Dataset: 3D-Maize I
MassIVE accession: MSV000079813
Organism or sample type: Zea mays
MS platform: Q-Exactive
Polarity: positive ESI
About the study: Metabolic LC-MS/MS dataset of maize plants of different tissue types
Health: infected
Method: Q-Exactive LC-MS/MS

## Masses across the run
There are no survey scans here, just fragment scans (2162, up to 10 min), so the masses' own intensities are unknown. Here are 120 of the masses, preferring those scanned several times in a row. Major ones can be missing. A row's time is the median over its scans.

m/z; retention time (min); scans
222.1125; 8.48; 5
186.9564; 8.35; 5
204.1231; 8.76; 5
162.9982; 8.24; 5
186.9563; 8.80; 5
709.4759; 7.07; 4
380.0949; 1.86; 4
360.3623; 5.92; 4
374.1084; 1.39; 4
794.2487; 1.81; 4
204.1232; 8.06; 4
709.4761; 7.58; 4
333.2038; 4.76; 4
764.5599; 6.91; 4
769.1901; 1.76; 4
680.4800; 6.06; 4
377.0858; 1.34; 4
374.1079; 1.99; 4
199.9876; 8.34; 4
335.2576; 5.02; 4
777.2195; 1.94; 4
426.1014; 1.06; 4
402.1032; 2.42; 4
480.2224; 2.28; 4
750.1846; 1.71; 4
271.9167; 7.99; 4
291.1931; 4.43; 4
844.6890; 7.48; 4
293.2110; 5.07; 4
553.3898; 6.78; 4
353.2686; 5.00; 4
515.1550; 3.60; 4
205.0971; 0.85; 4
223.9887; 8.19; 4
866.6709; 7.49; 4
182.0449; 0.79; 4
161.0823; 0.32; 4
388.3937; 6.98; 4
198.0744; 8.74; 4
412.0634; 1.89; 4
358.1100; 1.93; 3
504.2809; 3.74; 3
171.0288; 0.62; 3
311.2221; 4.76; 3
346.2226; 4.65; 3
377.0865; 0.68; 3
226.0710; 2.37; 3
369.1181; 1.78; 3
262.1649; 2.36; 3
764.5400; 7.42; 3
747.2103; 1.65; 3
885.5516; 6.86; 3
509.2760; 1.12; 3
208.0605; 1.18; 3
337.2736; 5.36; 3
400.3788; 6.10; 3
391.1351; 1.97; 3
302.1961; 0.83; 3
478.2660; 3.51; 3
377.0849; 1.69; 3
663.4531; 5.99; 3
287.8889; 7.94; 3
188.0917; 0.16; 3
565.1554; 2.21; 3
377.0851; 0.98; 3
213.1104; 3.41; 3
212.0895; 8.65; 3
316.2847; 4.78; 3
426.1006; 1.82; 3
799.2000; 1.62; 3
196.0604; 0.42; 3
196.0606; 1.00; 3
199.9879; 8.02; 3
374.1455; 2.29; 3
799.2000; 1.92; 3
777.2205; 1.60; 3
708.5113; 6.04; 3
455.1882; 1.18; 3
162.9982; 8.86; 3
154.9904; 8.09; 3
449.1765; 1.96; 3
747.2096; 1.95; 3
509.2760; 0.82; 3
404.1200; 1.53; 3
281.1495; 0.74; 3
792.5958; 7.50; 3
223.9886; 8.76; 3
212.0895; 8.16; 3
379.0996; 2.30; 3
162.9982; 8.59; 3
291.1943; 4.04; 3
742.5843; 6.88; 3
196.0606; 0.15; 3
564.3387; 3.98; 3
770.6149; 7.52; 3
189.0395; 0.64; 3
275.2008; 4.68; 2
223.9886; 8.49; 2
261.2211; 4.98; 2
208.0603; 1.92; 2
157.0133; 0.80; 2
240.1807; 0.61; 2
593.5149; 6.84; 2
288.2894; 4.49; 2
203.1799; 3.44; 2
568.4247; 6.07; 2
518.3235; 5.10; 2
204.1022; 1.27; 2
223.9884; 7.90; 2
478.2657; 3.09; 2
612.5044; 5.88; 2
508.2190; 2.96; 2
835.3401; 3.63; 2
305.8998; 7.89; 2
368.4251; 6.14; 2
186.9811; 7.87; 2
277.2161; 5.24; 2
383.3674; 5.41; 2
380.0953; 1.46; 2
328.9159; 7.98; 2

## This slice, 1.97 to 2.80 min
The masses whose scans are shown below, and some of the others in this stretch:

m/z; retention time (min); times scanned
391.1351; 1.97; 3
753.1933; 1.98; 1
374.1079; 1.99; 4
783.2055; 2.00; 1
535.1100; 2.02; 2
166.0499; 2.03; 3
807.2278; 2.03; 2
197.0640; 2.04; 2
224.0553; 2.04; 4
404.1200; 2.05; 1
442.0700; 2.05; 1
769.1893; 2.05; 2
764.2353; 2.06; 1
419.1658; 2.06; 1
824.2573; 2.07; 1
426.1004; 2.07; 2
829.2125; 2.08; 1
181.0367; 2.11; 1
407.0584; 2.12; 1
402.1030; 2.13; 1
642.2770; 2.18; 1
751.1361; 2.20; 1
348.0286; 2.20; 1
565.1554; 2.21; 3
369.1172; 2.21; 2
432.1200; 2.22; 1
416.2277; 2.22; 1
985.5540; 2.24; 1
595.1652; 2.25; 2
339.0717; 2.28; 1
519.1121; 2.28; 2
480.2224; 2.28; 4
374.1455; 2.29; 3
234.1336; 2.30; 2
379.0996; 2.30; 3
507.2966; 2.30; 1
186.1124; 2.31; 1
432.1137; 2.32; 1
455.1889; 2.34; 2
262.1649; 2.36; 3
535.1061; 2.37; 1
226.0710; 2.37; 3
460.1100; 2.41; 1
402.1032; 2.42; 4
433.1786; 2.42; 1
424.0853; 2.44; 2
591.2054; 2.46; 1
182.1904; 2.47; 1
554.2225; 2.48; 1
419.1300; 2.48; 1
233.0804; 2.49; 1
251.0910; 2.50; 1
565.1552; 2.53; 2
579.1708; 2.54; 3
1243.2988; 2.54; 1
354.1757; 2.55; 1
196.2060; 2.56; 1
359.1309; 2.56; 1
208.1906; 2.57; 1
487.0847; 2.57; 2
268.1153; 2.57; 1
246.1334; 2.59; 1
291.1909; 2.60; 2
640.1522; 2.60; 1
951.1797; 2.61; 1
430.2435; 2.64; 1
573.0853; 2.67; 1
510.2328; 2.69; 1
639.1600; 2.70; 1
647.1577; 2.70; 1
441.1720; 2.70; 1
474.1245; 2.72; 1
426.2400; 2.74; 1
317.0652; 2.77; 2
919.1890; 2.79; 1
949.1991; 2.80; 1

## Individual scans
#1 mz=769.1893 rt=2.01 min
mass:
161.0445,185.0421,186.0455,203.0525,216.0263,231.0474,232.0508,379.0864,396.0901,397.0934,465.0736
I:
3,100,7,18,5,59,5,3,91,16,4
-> The ion is C30H38N2NaO20+.
Fragment ions:
  185.0421 C6H10NaO5+
  203.0525 C6H12NaO6+
  216.0263 C9H7NNaO4+

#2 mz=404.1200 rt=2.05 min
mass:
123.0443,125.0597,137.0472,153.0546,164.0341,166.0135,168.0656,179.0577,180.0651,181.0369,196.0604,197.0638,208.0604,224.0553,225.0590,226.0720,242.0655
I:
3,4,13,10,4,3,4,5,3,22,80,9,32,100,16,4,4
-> Tentatively COc1ccc2c(c1OC)OC(OC1OC(CO)C(O)C(O)C1O)C(=O)N2O or a related isomer (C16H21NO11, [M+H]+). Class: Organooxygen compounds.
Fragment ions:
  137.0472 C7H7NO2+•
  153.0546 C8H9O3+
  181.0369 C8H7NO4+•
  196.0604 C9H10NO4+
  208.0604 C10H10NO4+
  224.0553 C10H10NO5+
  226.0720 C10H12NO5+

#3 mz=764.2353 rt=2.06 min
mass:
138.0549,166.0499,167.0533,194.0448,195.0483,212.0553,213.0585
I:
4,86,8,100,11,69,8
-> [2M+NH4]+ of C15H19NO10; probably DIMBOA + O-Hex, COc1ccc2c(c1)OC(OC1OC(CO)C(O)C(O)C1O)C(=O)N2O or a near isomer. Class: Organooxygen compounds. This ion alone may not settle the call.
Fragment ions:
  166.0499 C8H8NO3+
  194.0448 C9H8NO4+
  212.0553 C9H10NO5+

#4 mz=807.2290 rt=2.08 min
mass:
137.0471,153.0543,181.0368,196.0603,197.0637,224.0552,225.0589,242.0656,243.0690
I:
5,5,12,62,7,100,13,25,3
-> The ion is C32H43N2O22+.
Fragment ions:
  153.0543 C8H9O3+
  181.0368 C8H7NO4+•
  196.0603 C9H10NO4+
  224.0552 C10H10NO5+
  242.0656 C10H12NO6+

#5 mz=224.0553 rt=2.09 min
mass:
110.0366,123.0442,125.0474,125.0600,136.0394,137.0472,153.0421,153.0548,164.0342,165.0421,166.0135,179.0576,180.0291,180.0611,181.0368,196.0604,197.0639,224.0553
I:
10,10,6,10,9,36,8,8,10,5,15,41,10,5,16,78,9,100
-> The ion is C10H10NO5+.
Fragment ions:
  110.0366 C6H6O2+•
  123.0442 C7H7O2+
  125.0600 C7H9O2+ (C3HNO3 lost)
  136.0394 C7H6NO2+ (C3H4O3 lost)
  137.0472 C7H7NO2+•
  153.0421 C7H7NO3+•
  153.0548 C8H9O3+ (C2HNO2 lost)
  164.0342 C8H6NO3+ (C2H4O2 lost)
  166.0135 C7H4NO4+ (C3H6O lost)
  179.0576 C9H9NO3+•
  180.0291 C8H6NO4+ (C2H4O lost)
  181.0368 C8H7NO4+•
  196.0604 C9H10NO4+ (CO lost)
  224.0553 precursor

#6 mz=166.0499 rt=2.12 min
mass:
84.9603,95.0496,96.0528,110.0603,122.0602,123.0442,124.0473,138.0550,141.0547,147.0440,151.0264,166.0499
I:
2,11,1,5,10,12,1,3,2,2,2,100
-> Formula C8H7NO3, ion [M+H]+. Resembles Coixol (COc1ccc2[nH]c(=O)oc2c1) but not peak for peak; possibly an isomer.
Fragment ions:
  95.0496 C6H7O+ (C2HNO2 lost)
  110.0603 C6H8NO+ (C2O2 lost)
  122.0602 C7H8NO+ (CO2 lost)
  123.0442 C7H7O2+ (HNCO lost)
  138.0550 C7H8NO2+ (CO lost)
  151.0264 C7H5NO3+•
  166.0499 precursor

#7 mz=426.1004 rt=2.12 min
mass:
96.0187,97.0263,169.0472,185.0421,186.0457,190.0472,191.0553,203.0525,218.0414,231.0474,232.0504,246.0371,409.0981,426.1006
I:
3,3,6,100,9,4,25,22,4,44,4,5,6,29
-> Elutes with scan 2, and the two masses fit one molecule, C16H21NO11, as [M+H]+ there and [M+Na]+ here. That would make the ion C16H21NNaO11+.
Fragment ions:
  169.0472 C6H10NaO4+
  185.0421 C6H10NaO5+
  191.0553 C7H11O6+
  203.0525 C6H12NaO6+
  231.0474 C7H12NaO7+
  246.0371 C10H9NNaO5+
  426.1006 precursor
Chance of each structure for C16H21NO11 [M+Na]+:
  COc1ccc2c(c1OC)OC(OC1OC(CO)C(O)C(O)C1O)C(=O)N2O 0.46
  COc1ccc2c(c1)OC(O)(C1(O)C(O)OC(CO)C(O)C1O)C(=O)N2OC 0.05
  COc1cc2c(cc1OC)N(O)C(=O)C(OC1OC(CO)C(O)C(O)C1O)O2 (in silico) 0.04
  COc1c(CO)ccc2c1OC(OC1OC(CO)C(O)C(O)C1O)C(=O)N2O 0.04
  something else 0.41

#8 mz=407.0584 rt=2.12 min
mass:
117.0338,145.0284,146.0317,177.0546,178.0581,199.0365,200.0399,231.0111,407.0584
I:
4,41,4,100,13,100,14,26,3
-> Likely formula C16H16O11 ([M+Na]+, ion C16H16NaO11+).
Fragment ions:
  117.0338 C8H5O+
  145.0284 C9H5O2+
  177.0546 C10H9O3+
  199.0365 C10H8NaO3+
  231.0111 C6H8NaO8+
  407.0584 precursor
Chance of each structure for C16H16O11 [M+Na]+:
  2-Feruloylhydroxycitric acid, COc1cc(C=CC(=O)OC(C(=O)O)C(O)(CC(=O)O)C(=O)O)ccc1O 0.45
  something else 0.55

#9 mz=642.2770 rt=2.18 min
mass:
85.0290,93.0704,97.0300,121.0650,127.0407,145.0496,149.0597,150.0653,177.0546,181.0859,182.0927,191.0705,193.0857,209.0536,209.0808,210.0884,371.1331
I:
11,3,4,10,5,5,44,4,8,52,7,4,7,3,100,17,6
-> Likely formula C30H40O14 ([M+NH4]+, ion C30H44NO14+).
Fragment ions:
  85.0290 C4H5O2+
  121.0650 C8H9O+
  145.0496 C6H9O4+
  149.0597 C9H9O2+
  177.0546 C10H9O3+
  181.0859 C10H13O3+
  193.0857 C11H13O3+
  209.0808 C11H13O4+
  210.0884 C11H14O4+•
  371.1331 C17H23O9+

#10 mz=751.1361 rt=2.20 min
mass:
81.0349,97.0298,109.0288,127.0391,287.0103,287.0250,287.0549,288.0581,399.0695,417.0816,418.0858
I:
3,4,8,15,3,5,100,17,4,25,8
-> Tentative composition C32H31O21+.
Fragment ions:
  109.0288 C6H5O2+
  127.0391 C6H7O3+
  287.0250 C7H11O12+
  287.0549 C15H11O6+
  417.0816 C20H17O10+

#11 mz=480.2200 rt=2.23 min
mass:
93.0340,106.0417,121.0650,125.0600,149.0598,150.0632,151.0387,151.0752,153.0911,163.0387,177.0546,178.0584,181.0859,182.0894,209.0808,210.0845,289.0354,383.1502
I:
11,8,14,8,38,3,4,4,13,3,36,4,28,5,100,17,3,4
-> Small ions: 125.0600 C7H9O2+, 121.0650 C8H9O+, 93.0340 C6H5O+.

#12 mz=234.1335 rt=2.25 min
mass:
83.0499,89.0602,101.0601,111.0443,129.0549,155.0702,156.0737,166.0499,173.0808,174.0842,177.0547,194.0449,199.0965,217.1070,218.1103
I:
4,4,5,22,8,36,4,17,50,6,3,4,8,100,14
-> The ion is C10H20NO5+.
Fragment ions:
  89.0602 C4H9O2+
  101.0601 C5H9O2+
  111.0443 C6H7O2+
  129.0549 C6H9O3+
  155.0702 C8H11O3+
  173.0808 C8H13O4+ (C2H7NO lost)
  199.0965 C10H15O4+ (H2O + NH3 lost)
  217.1070 C10H17O5+ (NH3 lost)

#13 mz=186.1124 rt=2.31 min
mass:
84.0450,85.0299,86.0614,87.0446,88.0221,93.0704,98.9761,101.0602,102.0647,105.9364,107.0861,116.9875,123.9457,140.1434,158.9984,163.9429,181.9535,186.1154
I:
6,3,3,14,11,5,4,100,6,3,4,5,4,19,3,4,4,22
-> The ion is C9H16NO3+.
Fragment ions:
  84.0450 C4H6NO+
  87.0446 C4H7O2+ (C5H9NO lost)
  93.0704 C7H9+ (C2H7NO3 lost)
  101.0602 C5H9O2+ (C4H7NO lost)
  107.0861 C8H11+ (CH5NO3 lost)

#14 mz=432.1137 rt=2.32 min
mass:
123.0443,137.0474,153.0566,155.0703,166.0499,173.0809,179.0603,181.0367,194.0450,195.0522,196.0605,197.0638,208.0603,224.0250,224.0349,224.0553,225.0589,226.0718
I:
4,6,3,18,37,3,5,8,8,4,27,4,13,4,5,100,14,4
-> Likely formula C17H21NO12 ([M+H]+, ion C17H22NO12+). Class: Organooxygen compounds.
Fragment ions:
  155.0703 C8H11O3+
  166.0499 C8H8NO3+
  194.0450 C9H8NO4+
  196.0605 C9H10NO4+
  208.0603 C10H10NO4+
  224.0553 C10H10NO5+
  226.0718 C10H12NO5+

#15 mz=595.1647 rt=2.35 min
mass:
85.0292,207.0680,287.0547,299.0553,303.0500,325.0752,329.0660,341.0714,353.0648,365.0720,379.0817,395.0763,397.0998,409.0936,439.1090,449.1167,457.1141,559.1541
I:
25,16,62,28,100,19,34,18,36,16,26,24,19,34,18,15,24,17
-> The ion is C27H31O15+.
Fragment ions:
  85.0292 C4H5O2+
  287.0547 C15H11O6+
  299.0553 C16H11O6+
  303.0500 C15H11O7+
  329.0660 C17H13O7+
  341.0714 C11H17O12+
  365.0720 C13H17O12+
  397.0998 C14H21O13+
  439.1090 C16H23O14+
  457.1141 C23H21O10+

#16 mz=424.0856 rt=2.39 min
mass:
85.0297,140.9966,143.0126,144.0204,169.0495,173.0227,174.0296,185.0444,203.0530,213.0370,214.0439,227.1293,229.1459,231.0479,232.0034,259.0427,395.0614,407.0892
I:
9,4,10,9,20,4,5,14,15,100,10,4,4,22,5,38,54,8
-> Likely formula C16H19NO11 ([M+Na]+, ion C16H19NNaO11+). This ion alone may not settle the call.
Fragment ions:
  169.0495 C8H9O4+
  185.0444 C8H9O5+
  203.0530 C6H12NaO6+
  213.0370 C7H10NaO6+
  231.0479 C7H12NaO7+
  259.0427 C8H12NaO8+

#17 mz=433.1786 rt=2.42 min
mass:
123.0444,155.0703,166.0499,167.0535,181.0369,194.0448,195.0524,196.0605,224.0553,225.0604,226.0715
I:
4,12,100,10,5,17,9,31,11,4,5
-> Small ions: 155.0703 C8H11O3+. Ranked ion formulas (unconfirmed): C22H29N2O5S+, score 0.29.

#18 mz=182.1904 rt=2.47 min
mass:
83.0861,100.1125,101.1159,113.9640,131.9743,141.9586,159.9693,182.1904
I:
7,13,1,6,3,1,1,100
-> The ion is C12H24N+.
Fragment ions:
  83.0861 C6H11+ (C6H13N lost)
  100.1125 C6H14N+ (C6H10 lost)
  182.1904 precursor

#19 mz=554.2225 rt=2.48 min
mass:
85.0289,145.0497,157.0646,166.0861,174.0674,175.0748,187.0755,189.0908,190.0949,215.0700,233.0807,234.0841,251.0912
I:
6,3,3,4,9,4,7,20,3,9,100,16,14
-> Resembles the [M+NH4]+ spectrum of Isolariciresinol 9'-O-glucoside (COc1cc(C2c3cc(O)c(OC)cc3CC(CO)C2COC2OC(CO)C(O)C(O)C2O)ccc1O, m/z 540.2439); the precursor differs by +O -H2. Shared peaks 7, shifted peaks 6. Ion C26H36NO12+, neutral C26H32O12. Suggests CH2 oxidized to a carbonyl. The scaffold is a hypothesis.
Fragment ions:
  157.0646 C11H9O+
  175.0748 C11H11O2+
  187.0755 C12H11O2+
  189.0908 C12H13O2+
  215.0700 C13H11O3+
  233.0807 C13H13O4+
  251.0912 C13H15O5+

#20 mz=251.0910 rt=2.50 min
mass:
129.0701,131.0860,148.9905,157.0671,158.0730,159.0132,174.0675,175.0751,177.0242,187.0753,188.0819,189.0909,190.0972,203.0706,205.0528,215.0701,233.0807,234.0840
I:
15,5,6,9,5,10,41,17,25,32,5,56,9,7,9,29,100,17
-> Likely formula C13H14O5 ([M+H]+, ion C13H15O5+).
Fragment ions:
  129.0701 C10H9+
  131.0860 C10H11+
  174.0675 C11H10O2+•
  175.0751 C11H11O2+ (C2H4O3 lost)
  187.0753 C12H11O2+ (CH2O2 + H2O lost)
  189.0909 C12H13O2+ (CH2O3 lost)
  203.0706 C12H11O3+ (CH4O2 lost)
  215.0701 C13H11O3+ (2 H2O lost)
  233.0807 C13H13O4+ (H2O lost)
Chance of each structure for C13H14O5 [M+H]+:
  Citrinin, CC1=C2C(=COC(C)C2C)C(=O)C(C(=O)O)=C1O 0.06
  Clearanol H, C=C1OC(=O)c2c(O)cc(OC)c(CO)c2C1C 0.04
  something else 0.90

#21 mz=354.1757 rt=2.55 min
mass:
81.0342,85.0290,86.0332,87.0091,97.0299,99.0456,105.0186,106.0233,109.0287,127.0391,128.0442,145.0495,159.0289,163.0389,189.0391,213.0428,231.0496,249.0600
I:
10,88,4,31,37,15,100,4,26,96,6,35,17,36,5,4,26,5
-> Likely formula C14H24O9 ([M+NH4]+, ion C14H28NO9+). Class: Fatty Acyls.
Fragment ions:
  81.0342 C5H5O+
  85.0290 C4H5O2+
  105.0186 C3H5O4+
  109.0287 C6H5O2+
  127.0391 C6H7O3+
  145.0495 C6H9O4+
  159.0289 C6H7O5+
  163.0389 C9H7O3+
  189.0391 C7H9O6+
Chance of each structure for C14H24O9 [M+NH4]+:
  CC(C)CCOC1OC(COC(=O)CC(=O)O)C(O)C(O)C1O (in silico) 0.07
  CCCCCOC1OC(COC(=O)CC(=O)O)C(O)C(O)C1O (in silico) 0.05
  something else 0.88

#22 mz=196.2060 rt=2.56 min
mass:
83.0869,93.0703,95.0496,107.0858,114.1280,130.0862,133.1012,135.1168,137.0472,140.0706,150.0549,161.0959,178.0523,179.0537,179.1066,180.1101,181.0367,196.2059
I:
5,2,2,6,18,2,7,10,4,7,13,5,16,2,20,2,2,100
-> Tentative composition C13H26N+.

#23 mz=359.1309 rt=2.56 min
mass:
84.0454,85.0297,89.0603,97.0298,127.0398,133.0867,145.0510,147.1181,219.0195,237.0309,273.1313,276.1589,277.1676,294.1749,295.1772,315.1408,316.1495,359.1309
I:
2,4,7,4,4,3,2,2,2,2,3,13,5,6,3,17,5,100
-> Comes out with scan 21, and together they fit one molecule, C14H24O9, as [M+NH4]+ there and [M+Na]+ here. So this ion is probably C14H24NaO9+.

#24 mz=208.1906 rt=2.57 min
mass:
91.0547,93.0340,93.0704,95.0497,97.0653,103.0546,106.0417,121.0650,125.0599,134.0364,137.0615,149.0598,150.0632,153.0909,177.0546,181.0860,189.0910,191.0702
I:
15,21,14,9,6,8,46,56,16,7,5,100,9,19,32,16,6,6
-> Unassigned.

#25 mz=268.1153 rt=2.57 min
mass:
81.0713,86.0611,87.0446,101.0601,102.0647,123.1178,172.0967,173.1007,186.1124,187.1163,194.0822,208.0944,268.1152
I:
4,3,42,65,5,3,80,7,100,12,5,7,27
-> Likely formula C11H19NO5 ([M+Na]+, ion C11H19NNaO5+). Class: Carboxylic acids and derivatives. This ion alone may not settle the call.
Fragment ions:
  87.0446 C4H7O2+
  101.0601 C5H9O2+
  172.0967 C8H14NO3+ (C3H5NaO2 lost)
  186.1124 C9H16NO3+ (C2H3NaO2 lost)
  194.0822 C10H12NO3+
  208.0944 C9H15NNaO3+ (C2H4O2 lost)
  268.1152 precursor

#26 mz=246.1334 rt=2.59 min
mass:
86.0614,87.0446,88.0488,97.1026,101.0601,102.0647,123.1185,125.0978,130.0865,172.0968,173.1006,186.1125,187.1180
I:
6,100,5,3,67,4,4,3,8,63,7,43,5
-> Likely formula C11H19NO5 ([M+H]+, ion C11H20NO5+). Class: Carboxylic acids and derivatives.
Fragment ions:
  87.0446 C4H7O2+
  101.0601 C5H9O2+
  130.0865 C6H12NO2+
  172.0968 C8H14NO3+ (C3H6O2 lost)
  186.1125 C9H16NO3+ (C2H4O2 lost)
Chance of each structure for C11H19NO5 [M+H]+:
  CCC(=O)OCCN(CCOC(C)=O)C(C)=O (in silico) 0.14
  CCC(=O)N(CCOC(C)=O)CCOC(C)=O (in silico) 0.05
  something else 0.81

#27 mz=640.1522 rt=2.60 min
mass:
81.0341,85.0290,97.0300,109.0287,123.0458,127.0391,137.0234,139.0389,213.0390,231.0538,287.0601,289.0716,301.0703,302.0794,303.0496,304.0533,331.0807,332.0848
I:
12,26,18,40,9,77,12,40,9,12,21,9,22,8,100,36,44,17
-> Likely formula C27H26O17 ([M+NH4]+, ion C27H30NO17+).
Fragment ions:
  81.0341 C5H5O+
  85.0290 C4H5O2+
  109.0287 C6H5O2+
  127.0391 C6H7O3+
  137.0234 C7H5O3+
  139.0389 C7H7O3+
  213.0390 C9H9O6+
  231.0538 C12H9NO4+•
  289.0716 C15H13O6+
  301.0703 C16H13O6+
  303.0496 C15H11O7+
  331.0807 C17H15O7+
Chance of each structure for C27H26O17 [M+NH4]+:
  O=C(O)CC(=O)OCC1OC(OC2=Cc3c(O)cc(O)cc3OC2c2ccc(O)c(O)c2)C(O)C(OC(=O)CC(=O)O)C1O 0.30
  O=C(O)CC(=O)OCC1OC(OC2=Cc3c(O)cc(O)cc3OC2c2ccc(O)c(O)c2)C(OC(=O)CC(=O)O)C(O)C1O (in silico) 0.03
  something else 0.67

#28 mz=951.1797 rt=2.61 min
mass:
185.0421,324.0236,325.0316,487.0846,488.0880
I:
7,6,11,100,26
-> The ion is C42H40NaO24+. Class: Flavonoids.
Fragment ions:
  185.0421 C6H10NaO5+
  325.0316 C15H10NaO7+
  487.0846 C21H20NaO12+

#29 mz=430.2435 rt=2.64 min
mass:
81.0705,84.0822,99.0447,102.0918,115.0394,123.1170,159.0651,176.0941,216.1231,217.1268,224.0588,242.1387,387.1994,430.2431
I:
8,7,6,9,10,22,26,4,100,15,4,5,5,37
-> Likely COC(=O)CCC(=O)OCCN1C(C)(C)CC(OC(=O)CCC(=O)OC)CC1(C)C (C21H35NO8, [M+H]+). Class: Carboxylic acids and derivatives.
Fragment ions:
  81.0705 C6H9+
  99.0447 C5H7O2+
  102.0918 C5H12NO+
  115.0394 C5H7O3+ (*C(=O)CCC(=O)OC)
  123.1170 C9H15+
  159.0651 C7H11O4+ (*CCOC(=O)CCC(=O)OC)
  216.1231 C10H18NO4+
  242.1387 C12H20NO4+
  430.2431 precursor
Chance of each structure for C21H35NO8 [M+H]+:
  COC(=O)CCC(=O)OCCN1C(C)(C)CC(OC(=O)CCC(=O)OC)CC1(C)C 0.78
  something else 0.22

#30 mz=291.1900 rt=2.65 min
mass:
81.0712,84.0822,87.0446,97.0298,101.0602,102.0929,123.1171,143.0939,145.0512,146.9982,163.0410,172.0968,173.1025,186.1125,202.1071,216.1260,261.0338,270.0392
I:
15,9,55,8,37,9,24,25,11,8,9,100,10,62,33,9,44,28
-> Small ions: 172.0968 C8H14NO3+, 123.1171 C9H15+, 101.0602 C5H9O2+, 87.0446 C4H7O2+.

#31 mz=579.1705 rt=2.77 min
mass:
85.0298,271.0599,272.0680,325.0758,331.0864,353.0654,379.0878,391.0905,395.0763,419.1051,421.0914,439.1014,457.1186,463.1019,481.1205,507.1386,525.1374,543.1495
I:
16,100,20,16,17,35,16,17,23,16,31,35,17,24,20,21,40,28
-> The ion is C27H31O14+. This scan alone may not settle the call.

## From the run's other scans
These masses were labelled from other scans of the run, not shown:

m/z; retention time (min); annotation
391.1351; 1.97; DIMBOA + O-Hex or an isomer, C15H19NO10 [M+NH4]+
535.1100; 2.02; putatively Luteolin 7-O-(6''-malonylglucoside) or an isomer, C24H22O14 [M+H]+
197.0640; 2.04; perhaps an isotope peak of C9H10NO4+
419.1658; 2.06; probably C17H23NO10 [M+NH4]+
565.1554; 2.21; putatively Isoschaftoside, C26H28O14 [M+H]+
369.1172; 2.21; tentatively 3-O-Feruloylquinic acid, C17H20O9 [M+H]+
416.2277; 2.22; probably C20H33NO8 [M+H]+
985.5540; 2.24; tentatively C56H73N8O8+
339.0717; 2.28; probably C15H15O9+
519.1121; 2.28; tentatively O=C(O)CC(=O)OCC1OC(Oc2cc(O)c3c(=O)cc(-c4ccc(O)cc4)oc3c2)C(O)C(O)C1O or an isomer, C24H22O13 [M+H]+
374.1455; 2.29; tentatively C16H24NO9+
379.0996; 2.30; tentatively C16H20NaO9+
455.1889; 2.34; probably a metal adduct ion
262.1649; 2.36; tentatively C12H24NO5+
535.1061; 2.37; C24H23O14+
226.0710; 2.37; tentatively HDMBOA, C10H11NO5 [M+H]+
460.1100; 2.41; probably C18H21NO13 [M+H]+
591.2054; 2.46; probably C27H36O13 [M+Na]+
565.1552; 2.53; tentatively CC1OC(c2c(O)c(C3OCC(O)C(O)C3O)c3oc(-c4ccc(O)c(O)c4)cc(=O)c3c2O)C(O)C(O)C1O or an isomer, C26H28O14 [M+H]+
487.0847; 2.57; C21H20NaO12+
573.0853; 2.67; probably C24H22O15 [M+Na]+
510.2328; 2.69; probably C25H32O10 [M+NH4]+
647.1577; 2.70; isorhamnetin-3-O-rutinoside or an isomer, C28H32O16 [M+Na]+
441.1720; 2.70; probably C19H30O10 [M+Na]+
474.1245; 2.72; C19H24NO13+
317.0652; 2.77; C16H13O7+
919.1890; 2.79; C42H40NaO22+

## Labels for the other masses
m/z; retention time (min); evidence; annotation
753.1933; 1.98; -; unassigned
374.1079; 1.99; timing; probably [M+H]+ of the molecule that gives 391.1351 (DIMBOA + O-Hex or an isomer)
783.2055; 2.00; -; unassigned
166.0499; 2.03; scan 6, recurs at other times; tentatively Coixol or an isomer, C8H7NO3 [M+H]+ (perhaps background, or a peak's tail)
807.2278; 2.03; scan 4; C32H43N2O22+
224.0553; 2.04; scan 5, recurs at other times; C10H10NO5+ (perhaps background, or a peak's tail)
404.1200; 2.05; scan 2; tentatively COc1ccc2c(c1OC)OC(OC1OC(CO)C(O)C(O)C1O)C(=O)N2O or an isomer, C16H21NO11 [M+H]+
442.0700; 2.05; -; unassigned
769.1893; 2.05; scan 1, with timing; probably [2M+Na]+ of the molecule that gives 391.1351 (DIMBOA + O-Hex or an isomer)
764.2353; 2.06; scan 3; likely DIMBOA + O-Hex or an isomer, C15H19NO10 [2M+NH4]+
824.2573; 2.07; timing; probably [2M+NH4]+ of the molecule that gives 404.1200 (C16H21NO11)
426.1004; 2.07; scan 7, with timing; probably [M+Na]+ of the molecule that gives 404.1200 (C16H21NO11)
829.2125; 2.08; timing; probably [2M+Na]+ of the molecule that gives 404.1200 (C16H21NO11)
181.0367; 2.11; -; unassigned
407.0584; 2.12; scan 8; probably C16H16O11 [M+Na]+
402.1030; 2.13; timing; probably [M+NH4]+ of the molecule that gives 407.0584 (C16H16O11)
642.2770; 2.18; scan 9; probably C30H40O14 [M+NH4]+
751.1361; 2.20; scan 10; tentatively C32H31O21+
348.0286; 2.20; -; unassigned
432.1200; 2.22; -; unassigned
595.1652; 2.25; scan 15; C27H31O15+
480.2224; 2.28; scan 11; unassigned
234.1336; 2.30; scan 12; C10H20NO5+
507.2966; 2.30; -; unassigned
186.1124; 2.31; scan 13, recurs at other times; C9H16NO3+ (perhaps background, or a peak's tail)
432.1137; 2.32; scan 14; probably C17H21NO12 [M+H]+
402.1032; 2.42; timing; probably [M+H]+ of the molecule that gives 424.0853 (C16H19NO11)
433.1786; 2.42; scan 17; unassigned
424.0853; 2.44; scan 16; probably C16H19NO11 [M+Na]+
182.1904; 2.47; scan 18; C12H24N+
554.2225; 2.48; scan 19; probably C26H32O12 [M+NH4]+
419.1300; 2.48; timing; probably [M+NH4]+ of the molecule that gives 424.0853 (C16H19NO11)
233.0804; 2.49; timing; probably [M+H-H2O]+ of the molecule that gives 251.0910 (C13H14O5)
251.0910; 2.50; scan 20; probably C13H14O5 [M+H]+
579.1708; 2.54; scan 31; probably C27H31O14+
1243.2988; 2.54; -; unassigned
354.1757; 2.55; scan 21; probably C14H24O9 [M+NH4]+
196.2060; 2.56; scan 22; tentatively C13H26N+
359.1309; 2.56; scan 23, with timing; probably [M+Na]+ of the molecule that gives 354.1757 (C14H24O9)
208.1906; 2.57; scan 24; unassigned
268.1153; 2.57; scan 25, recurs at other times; probably C11H19NO5 [M+Na]+ (perhaps background, or a peak's tail)
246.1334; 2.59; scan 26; probably C11H19NO5 [M+H]+
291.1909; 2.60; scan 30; unassigned
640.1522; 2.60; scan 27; probably C27H26O17 [M+NH4]+
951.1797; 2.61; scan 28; C42H40NaO24+
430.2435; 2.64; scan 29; likely COC(=O)CCC(=O)OCCN1C(C)(C)CC(OC(=O)CCC(=O)OC)CC1(C)C, C21H35NO8 [M+H]+, usually a lab contaminant
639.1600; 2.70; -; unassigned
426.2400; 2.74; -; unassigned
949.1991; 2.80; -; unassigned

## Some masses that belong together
- At 1.97 min, 3 masses probably come from one molecule, DIMBOA + O-Hex or an isomer (C15H19NO10): 391.1351 [M+NH4]+, 374.1079 [M+H]+ and 769.1893 [2M+Na]+.
- At 2.05 min, 4 masses probably come from one molecule, tentatively COc1ccc2c(c1OC)OC(OC1OC(CO)C(O)C(O)C1O)C(=O)N2O or an isomer (C16H21NO11): 404.1200 [M+H]+, 426.1004 [M+Na]+, 829.2125 [2M+Na]+ and 824.2573 [2M+NH4]+.
- At 2.12 min, 2 masses probably come from one molecule, C16H16O11: 407.0584 [M+Na]+ and 402.1030 [M+NH4]+.
- At 2.44 min, 3 masses probably come from one molecule, C16H19NO11: 424.0853 [M+Na]+, 402.1032 [M+H]+ and 419.1300 [M+NH4]+.
- At 2.50 min, 2 masses probably come from one molecule, C13H14O5: 251.0910 [M+H]+ and 233.0804 [M+H-H2O]+.
- At 2.55 min, 2 masses probably come from one molecule, C14H24O9: 354.1757 [M+NH4]+ and 359.1309 [M+Na]+.